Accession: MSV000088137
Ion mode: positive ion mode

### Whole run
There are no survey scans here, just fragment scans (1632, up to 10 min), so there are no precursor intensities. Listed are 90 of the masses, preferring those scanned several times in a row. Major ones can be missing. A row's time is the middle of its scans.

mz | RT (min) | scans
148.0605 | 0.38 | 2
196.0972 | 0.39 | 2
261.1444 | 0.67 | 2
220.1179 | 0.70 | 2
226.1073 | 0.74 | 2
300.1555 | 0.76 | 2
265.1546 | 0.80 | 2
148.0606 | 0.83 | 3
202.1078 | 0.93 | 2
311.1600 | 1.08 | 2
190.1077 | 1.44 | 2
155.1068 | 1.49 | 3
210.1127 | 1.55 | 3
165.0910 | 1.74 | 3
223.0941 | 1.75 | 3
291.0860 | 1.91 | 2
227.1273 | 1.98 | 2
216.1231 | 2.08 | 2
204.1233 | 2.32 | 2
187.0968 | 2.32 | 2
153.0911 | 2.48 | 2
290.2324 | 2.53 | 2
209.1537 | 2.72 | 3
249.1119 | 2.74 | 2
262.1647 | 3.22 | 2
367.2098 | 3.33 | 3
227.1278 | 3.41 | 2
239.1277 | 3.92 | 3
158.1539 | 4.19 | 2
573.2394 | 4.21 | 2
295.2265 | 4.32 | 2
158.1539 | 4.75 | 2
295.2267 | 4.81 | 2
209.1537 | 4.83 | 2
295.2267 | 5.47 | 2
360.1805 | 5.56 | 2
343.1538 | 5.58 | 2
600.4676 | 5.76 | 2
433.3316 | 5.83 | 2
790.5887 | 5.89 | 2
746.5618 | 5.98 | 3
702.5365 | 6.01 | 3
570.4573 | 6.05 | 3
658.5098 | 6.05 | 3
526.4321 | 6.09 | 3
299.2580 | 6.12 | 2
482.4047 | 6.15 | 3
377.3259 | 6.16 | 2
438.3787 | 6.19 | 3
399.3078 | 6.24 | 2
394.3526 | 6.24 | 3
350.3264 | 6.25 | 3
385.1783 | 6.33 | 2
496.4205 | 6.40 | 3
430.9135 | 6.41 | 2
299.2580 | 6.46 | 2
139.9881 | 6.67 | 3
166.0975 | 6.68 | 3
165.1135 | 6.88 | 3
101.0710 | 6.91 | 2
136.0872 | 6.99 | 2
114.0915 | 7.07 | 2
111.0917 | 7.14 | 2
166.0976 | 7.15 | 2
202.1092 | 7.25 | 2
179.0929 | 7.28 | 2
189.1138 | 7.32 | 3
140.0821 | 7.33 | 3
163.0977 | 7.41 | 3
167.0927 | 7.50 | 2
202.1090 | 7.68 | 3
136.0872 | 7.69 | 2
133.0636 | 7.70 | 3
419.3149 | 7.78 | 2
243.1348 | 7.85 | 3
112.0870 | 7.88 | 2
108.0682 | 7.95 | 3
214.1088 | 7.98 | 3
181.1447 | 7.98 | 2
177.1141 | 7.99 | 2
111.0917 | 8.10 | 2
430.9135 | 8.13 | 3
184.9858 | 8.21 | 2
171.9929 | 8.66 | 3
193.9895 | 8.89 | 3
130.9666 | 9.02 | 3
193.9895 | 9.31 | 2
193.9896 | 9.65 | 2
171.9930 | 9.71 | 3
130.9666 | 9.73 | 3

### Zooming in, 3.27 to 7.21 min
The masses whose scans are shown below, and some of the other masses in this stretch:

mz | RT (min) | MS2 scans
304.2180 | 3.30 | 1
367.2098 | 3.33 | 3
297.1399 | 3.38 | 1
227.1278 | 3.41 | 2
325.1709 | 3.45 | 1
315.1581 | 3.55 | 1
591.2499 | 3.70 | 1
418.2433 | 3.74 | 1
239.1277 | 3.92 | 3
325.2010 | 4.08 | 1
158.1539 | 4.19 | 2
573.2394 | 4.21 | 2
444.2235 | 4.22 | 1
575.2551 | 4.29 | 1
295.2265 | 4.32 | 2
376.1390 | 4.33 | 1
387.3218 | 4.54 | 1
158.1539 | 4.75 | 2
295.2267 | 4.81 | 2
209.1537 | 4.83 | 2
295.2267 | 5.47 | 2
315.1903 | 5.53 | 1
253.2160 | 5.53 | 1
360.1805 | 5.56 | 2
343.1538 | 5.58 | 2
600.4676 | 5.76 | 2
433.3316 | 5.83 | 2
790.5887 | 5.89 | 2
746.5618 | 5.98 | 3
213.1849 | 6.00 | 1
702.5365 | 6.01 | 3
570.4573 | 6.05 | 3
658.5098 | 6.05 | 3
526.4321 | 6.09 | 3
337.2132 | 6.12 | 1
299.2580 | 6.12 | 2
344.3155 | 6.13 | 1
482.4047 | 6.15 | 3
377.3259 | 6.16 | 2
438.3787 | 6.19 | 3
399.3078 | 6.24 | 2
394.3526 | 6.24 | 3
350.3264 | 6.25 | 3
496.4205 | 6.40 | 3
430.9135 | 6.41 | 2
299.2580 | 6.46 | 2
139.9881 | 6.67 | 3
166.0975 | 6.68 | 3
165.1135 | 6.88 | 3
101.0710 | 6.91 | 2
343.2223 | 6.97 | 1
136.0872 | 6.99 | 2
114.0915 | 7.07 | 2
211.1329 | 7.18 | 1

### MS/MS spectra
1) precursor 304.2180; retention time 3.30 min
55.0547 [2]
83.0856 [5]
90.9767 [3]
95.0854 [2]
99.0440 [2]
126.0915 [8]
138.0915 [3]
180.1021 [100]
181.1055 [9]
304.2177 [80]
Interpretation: Fragments with one fitting formula: 83.0856 C6H11+.

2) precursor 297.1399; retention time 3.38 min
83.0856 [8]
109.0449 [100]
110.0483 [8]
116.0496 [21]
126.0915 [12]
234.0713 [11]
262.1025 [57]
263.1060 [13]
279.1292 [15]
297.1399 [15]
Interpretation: Formula C18H17FN2O, ion [M+H]+. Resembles Didesmethyl-citalopram (N#Cc1ccc2c(c1)COC2(CCCN)c1ccc(F)cc1) but not peak for peak; possibly an isomer.
Fragment ions: m/z 297.1399 C18H18FN2O+ precursor; m/z 279.1292 C18H16FN2+ (H2O lost); m/z 262.1025 C18H13FN+ (H2O + NH3 lost); m/z 234.0713 C16H9FN+; m/z 116.0496 C8H6N+; m/z 109.0449 C7H6F+

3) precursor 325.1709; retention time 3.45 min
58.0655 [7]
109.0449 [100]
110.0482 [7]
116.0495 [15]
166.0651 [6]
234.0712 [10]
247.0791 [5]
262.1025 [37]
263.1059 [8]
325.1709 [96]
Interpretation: [M+H]+, C20H21FN2O, CN(C)CCCC1(c2ccc(F)cc2)OCc2cc(C#N)ccc21, Citalopram [level 2] A positional isomer or stereoisomer could give the same spectrum. (Benzenoids / Benzene and substituted derivatives).
Fragment ions: m/z 325.1709 C20H22FN2O+ precursor; m/z 262.1025 C18H13FN+; m/z 166.0651 C12H8N+; m/z 116.0495 C8H6N+; m/z 109.0449 C7H6F+ fluorobenzyl; m/z 58.0655 C3H8N+ dimethyliminium

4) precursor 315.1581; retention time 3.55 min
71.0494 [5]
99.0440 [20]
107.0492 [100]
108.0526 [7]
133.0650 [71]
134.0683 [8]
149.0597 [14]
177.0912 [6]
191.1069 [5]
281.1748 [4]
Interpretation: Level 3: C19H22O4 | [M+H]+ | Platyphyllonol or isomer | c1(O)ccc(CCC(O)CC(=O)CCc2ccc(O)cc2)cc1. (Phenylpropanoids and polyketides > Diarylheptanoids).
Fragment ions: m/z 133.0650 C9H9O+; m/z 107.0492 C7H7O+

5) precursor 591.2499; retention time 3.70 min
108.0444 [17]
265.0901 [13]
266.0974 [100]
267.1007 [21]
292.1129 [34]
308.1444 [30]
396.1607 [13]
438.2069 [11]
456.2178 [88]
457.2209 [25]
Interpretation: C33H36FN2O7+; most likely C33H35FN2O7 as [M+H]+. No structure assigned. (p = 0.98).
Fragment ions: m/z 265.0901 C17H12FNO+•; m/z 108.0444 C6H6NO+

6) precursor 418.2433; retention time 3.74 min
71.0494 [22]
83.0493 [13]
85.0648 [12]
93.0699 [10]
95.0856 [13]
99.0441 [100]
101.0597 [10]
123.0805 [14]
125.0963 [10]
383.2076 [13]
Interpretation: C20H36NO8+; most likely C20H32O8 as [M+NH4]+. No structure assigned. (p = 0.90).
Fragment ions: m/z 383.2076 C20H31O7+ (H2O + NH3 lost); m/z 125.0963 C8H13O+; m/z 123.0805 C8H11O+; m/z 101.0597 C5H9O2+; m/z 99.0441 C5H7O2+; m/z 95.0856 C7H11+; m/z 93.0699 C7H9+; m/z 85.0648 C5H9O+; m/z 83.0493 C5H7O+; m/z 71.0494 C4H7O+

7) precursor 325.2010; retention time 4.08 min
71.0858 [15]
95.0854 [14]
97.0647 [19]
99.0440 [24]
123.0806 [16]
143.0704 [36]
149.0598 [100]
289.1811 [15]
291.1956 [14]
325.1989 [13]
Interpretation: Composition C18H29O5+; not identified further. (p = 0.95).
Fragment ions: m/z 325.1989 C18H29O5+ precursor; m/z 149.0598 C9H9O2+; m/z 143.0704 C7H11O3+; m/z 123.0806 C8H11O+; m/z 99.0440 C5H7O2+; m/z 97.0647 C6H9O+; m/z 95.0854 C7H11+; m/z 71.0858 C5H11+

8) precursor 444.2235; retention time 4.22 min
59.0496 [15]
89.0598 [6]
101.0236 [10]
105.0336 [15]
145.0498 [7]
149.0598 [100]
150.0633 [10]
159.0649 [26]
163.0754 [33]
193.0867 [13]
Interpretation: C21H34NO9+; most likely C21H30O9 as [M+NH4]+. No structure assigned. (p = 0.95). Likely class: Benzene and substituted derivatives.
Fragment ions: m/z 193.0867 C11H13O3+; m/z 163.0754 C10H11O2+; m/z 159.0649 C7H11O4+; m/z 149.0598 C9H9O2+; m/z 145.0498 C6H9O4+; m/z 105.0336 C7H5O+; m/z 101.0236 C4H5O3+; m/z 89.0598 C4H9O2+; m/z 59.0496 C3H7O+

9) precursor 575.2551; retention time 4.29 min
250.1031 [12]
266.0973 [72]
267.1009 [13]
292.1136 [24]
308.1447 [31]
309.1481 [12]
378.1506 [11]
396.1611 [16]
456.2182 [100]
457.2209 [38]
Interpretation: C33H36FN2O6+; most likely C33H35FN2O6 as [M+H]+. No structure assigned. (p = 0.96). Likely class: Pyrroles.
Fragment ions: m/z 396.1611 C23H23FNO4+; m/z 378.1506 C23H21FNO3+; m/z 308.1447 C20H19FNO+; m/z 292.1136 C19H15FNO+; m/z 250.1031 C17H13FN+

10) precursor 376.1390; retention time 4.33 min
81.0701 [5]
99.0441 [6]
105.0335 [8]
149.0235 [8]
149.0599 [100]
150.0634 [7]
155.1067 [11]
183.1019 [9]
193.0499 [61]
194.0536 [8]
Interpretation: C19H22NO7+; most likely C19H18O7 as [M+NH4]+. No structure assigned. (p = 0.97).
Fragment ions: m/z 193.0499 C10H9O4+; m/z 183.1019 C10H15O3+; m/z 155.1067 C9H15O2+; m/z 149.0599 C9H9O2+; m/z 149.0235 C8H5O3+; m/z 105.0335 C7H5O+; m/z 99.0441 C5H7O2+; m/z 81.0701 C6H9+

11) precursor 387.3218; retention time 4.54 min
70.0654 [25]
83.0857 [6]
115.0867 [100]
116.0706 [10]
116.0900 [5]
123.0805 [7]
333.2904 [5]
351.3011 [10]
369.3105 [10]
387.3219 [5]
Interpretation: Tentatively 3-hydroxyhexadecanoyl ornithine, CCCCCCCCCCCCCC(O)CC(=O)NC(CCCN)C(=O)O or a related isomer (C21H42N2O4, [M+H]+). (p = 0.54). Likely class: Carboxylic acids and derivatives.
Fragment ions: m/z 387.3219 C21H43N2O4+ precursor; m/z 369.3105 C21H41N2O3+ (H2O lost); m/z 351.3011 C21H39N2O2+ (2 H2O lost); m/z 333.2904 C21H37N2O+ (3 H2O lost); m/z 123.0805 C8H11O+; m/z 116.0706 C5H10NO2+; m/z 115.0867 C5H11N2O+; m/z 83.0857 C6H11+; m/z 70.0654 C4H8N+

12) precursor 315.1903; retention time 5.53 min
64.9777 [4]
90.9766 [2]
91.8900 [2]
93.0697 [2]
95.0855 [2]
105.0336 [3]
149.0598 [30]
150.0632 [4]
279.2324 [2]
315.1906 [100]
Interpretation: Fragments with one fitting formula: 95.0855 C7H11+, 93.0697 C7H9+.

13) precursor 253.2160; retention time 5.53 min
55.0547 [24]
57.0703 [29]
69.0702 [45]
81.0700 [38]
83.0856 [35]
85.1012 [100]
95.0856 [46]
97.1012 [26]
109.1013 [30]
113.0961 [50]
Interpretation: [M+H-H2O]+ of C16H30O3; best candidate, uncertain: 10-keto palmitic acid, CCCCCCC(=O)CCCCCCCCC(=O)O. (p = 0.57). Likely class: Fatty Acyls.
Structure candidates for C16H30O3 [M+H-H2O]+, most likely first: 0.57 10-keto palmitic acid, CCCCCCC(=O)CCCCCCCCC(=O)O; 0.43 other
Fragment ions: m/z 113.0961 C7H13O+; m/z 109.1013 C8H13+; m/z 97.1012 C7H13+; m/z 95.0856 C7H11+; m/z 85.1012 C6H13+; m/z 83.0856 C6H11+; m/z 81.0700 C6H9+; m/z 69.0702 C5H9+; m/z 57.0703 C4H9+; m/z 55.0547 C4H7+

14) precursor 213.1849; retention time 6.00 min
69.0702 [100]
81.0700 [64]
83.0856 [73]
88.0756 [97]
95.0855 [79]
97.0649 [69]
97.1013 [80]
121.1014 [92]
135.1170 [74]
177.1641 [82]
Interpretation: C13H25O2+; most likely C13H24O2 as [M+H]+. No structure assigned. (p = 0.86).
Fragment ions: m/z 177.1641 C13H21+ (2 H2O lost); m/z 135.1170 C10H15+; m/z 97.1013 C7H13+; m/z 97.0649 C6H9O+; m/z 95.0855 C7H11+; m/z 83.0856 C6H11+; m/z 81.0700 C6H9+; m/z 69.0702 C5H9+

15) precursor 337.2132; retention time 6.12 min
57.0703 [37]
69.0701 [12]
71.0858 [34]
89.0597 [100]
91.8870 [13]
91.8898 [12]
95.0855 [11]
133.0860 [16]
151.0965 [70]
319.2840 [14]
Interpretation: Fragments with one fitting formula: 151.0965 C6H15O4+, 133.0860 C6H13O3+, 95.0855 C7H11+, 89.0597 C4H9O2+, 71.0858 C5H11+, 69.0701 C5H9+, 57.0703 C4H9+. Possible markers: 133.0860 (polyethylene glycol unit), 89.0597 (polyethylene glycol unit). Ranked ion formulas (unconfirmed): C16H34O5P+, score 0.33.

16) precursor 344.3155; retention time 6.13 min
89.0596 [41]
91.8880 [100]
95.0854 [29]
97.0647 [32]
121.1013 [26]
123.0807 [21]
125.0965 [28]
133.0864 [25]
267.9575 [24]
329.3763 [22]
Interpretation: Best ion formula, uncertain: C20H42NO3+.

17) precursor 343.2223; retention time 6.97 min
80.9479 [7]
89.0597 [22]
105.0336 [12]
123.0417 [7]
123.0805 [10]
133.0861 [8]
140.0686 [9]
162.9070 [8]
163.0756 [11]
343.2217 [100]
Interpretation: Fragments with one fitting formula: 133.0861 C6H13O3+, 123.0805 C8H11O+, 89.0597 C4H9O2+. Possible markers: 133.0861 (polyethylene glycol unit), 89.0597 (polyethylene glycol unit). Ranked ion formulas (unconfirmed): C17H31N2O5+, score 0.08.

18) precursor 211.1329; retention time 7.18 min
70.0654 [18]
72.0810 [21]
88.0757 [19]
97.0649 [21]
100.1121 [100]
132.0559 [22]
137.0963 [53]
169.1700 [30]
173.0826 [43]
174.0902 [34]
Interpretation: Fragments with one fitting formula: 137.0963 C9H13O+, 100.1121 C6H14N+, 97.0649 C6H9O+, 88.0757 C4H10NO+, 72.0810 C4H10N+.

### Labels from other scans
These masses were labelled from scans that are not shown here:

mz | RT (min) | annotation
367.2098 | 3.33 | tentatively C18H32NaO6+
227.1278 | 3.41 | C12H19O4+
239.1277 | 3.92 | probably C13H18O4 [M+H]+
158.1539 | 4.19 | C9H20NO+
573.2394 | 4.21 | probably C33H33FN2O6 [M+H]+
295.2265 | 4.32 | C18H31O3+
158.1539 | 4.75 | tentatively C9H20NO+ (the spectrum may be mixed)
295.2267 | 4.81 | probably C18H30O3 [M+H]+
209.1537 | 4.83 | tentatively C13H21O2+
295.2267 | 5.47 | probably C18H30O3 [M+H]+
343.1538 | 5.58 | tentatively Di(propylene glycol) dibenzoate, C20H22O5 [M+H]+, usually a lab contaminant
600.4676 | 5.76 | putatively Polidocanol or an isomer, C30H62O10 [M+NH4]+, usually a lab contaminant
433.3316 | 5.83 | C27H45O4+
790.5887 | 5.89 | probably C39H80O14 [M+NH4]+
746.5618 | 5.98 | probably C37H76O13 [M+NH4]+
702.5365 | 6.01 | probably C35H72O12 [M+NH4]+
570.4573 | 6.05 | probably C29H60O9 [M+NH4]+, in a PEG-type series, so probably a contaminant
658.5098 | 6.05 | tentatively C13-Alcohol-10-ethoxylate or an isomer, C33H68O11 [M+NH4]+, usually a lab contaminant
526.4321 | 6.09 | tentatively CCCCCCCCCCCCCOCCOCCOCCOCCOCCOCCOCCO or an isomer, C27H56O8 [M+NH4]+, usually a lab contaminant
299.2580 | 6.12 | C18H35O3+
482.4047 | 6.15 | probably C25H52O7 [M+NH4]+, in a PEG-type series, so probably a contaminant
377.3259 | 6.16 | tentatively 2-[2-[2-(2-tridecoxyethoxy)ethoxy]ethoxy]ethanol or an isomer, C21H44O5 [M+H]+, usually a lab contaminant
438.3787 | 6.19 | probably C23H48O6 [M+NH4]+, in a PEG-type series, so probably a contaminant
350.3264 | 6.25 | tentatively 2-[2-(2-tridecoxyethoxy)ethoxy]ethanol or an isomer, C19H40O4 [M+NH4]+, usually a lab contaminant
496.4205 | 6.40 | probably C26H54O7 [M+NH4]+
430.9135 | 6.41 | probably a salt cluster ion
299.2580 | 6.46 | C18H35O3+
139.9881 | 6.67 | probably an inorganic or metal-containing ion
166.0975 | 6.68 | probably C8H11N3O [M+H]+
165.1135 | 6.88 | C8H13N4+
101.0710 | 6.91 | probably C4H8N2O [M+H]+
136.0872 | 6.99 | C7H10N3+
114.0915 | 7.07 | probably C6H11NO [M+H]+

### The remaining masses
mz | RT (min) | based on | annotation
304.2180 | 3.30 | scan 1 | not assigned
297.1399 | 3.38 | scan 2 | tentatively Didesmethyl-citalopram or an isomer, C18H17FN2O [M+H]+
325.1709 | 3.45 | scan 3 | putatively Citalopram, C20H21FN2O [M+H]+
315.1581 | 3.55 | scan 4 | tentatively Platyphyllonol or an isomer, C19H22O4 [M+H]+
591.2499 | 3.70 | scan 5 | probably C33H35FN2O7 [M+H]+
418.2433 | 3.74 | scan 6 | probably C20H32O8 [M+NH4]+
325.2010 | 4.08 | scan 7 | C18H29O5+
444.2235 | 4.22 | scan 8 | probably C21H30O9 [M+NH4]+
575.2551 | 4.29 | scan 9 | probably C33H35FN2O6 [M+H]+
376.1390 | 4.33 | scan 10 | probably C19H18O7 [M+NH4]+
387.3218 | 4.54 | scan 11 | tentatively 3-hydroxyhexadecanoyl ornithine or an isomer, C21H42N2O4 [M+H]+
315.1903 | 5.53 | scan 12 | not assigned
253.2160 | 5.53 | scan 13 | tentatively 10-keto palmitic acid, C16H30O3 [M+H-H2O]+
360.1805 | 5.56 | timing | probably [M+NH4]+ of the molecule that gives 343.1538 (tentatively Di(propylene glycol) dibenzoate), usually a lab contaminant
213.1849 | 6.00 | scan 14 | probably C13H24O2 [M+H]+
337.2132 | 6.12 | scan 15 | not assigned
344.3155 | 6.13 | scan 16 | tentatively C20H42NO3+
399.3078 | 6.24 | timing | probably [M+Na]+ of the molecule that gives 377.3259 (C21H44O5), usually a lab contaminant
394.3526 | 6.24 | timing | probably [M+NH4]+ of the molecule that gives 377.3259 (C21H44O5), usually a lab contaminant
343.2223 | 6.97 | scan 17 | not assigned
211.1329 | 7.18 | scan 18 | not assigned

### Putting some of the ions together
- At 5.58 min, 2 masses probably come from one molecule, tentatively Di(propylene glycol) dibenzoate (C20H22O5), usually a lab contaminant: 343.1538 [M+H]+ and 360.1805 [M+NH4]+.
- At 6.16 min, 3 masses probably come from one molecule, tentatively 2-[2-[2-(2-tridecoxyethoxy)ethoxy]ethoxy]ethanol or an isomer (C21H44O5), usually a lab contaminant: 377.3259 [M+H]+, 399.3078 [M+Na]+ and 394.3526 [M+NH4]+.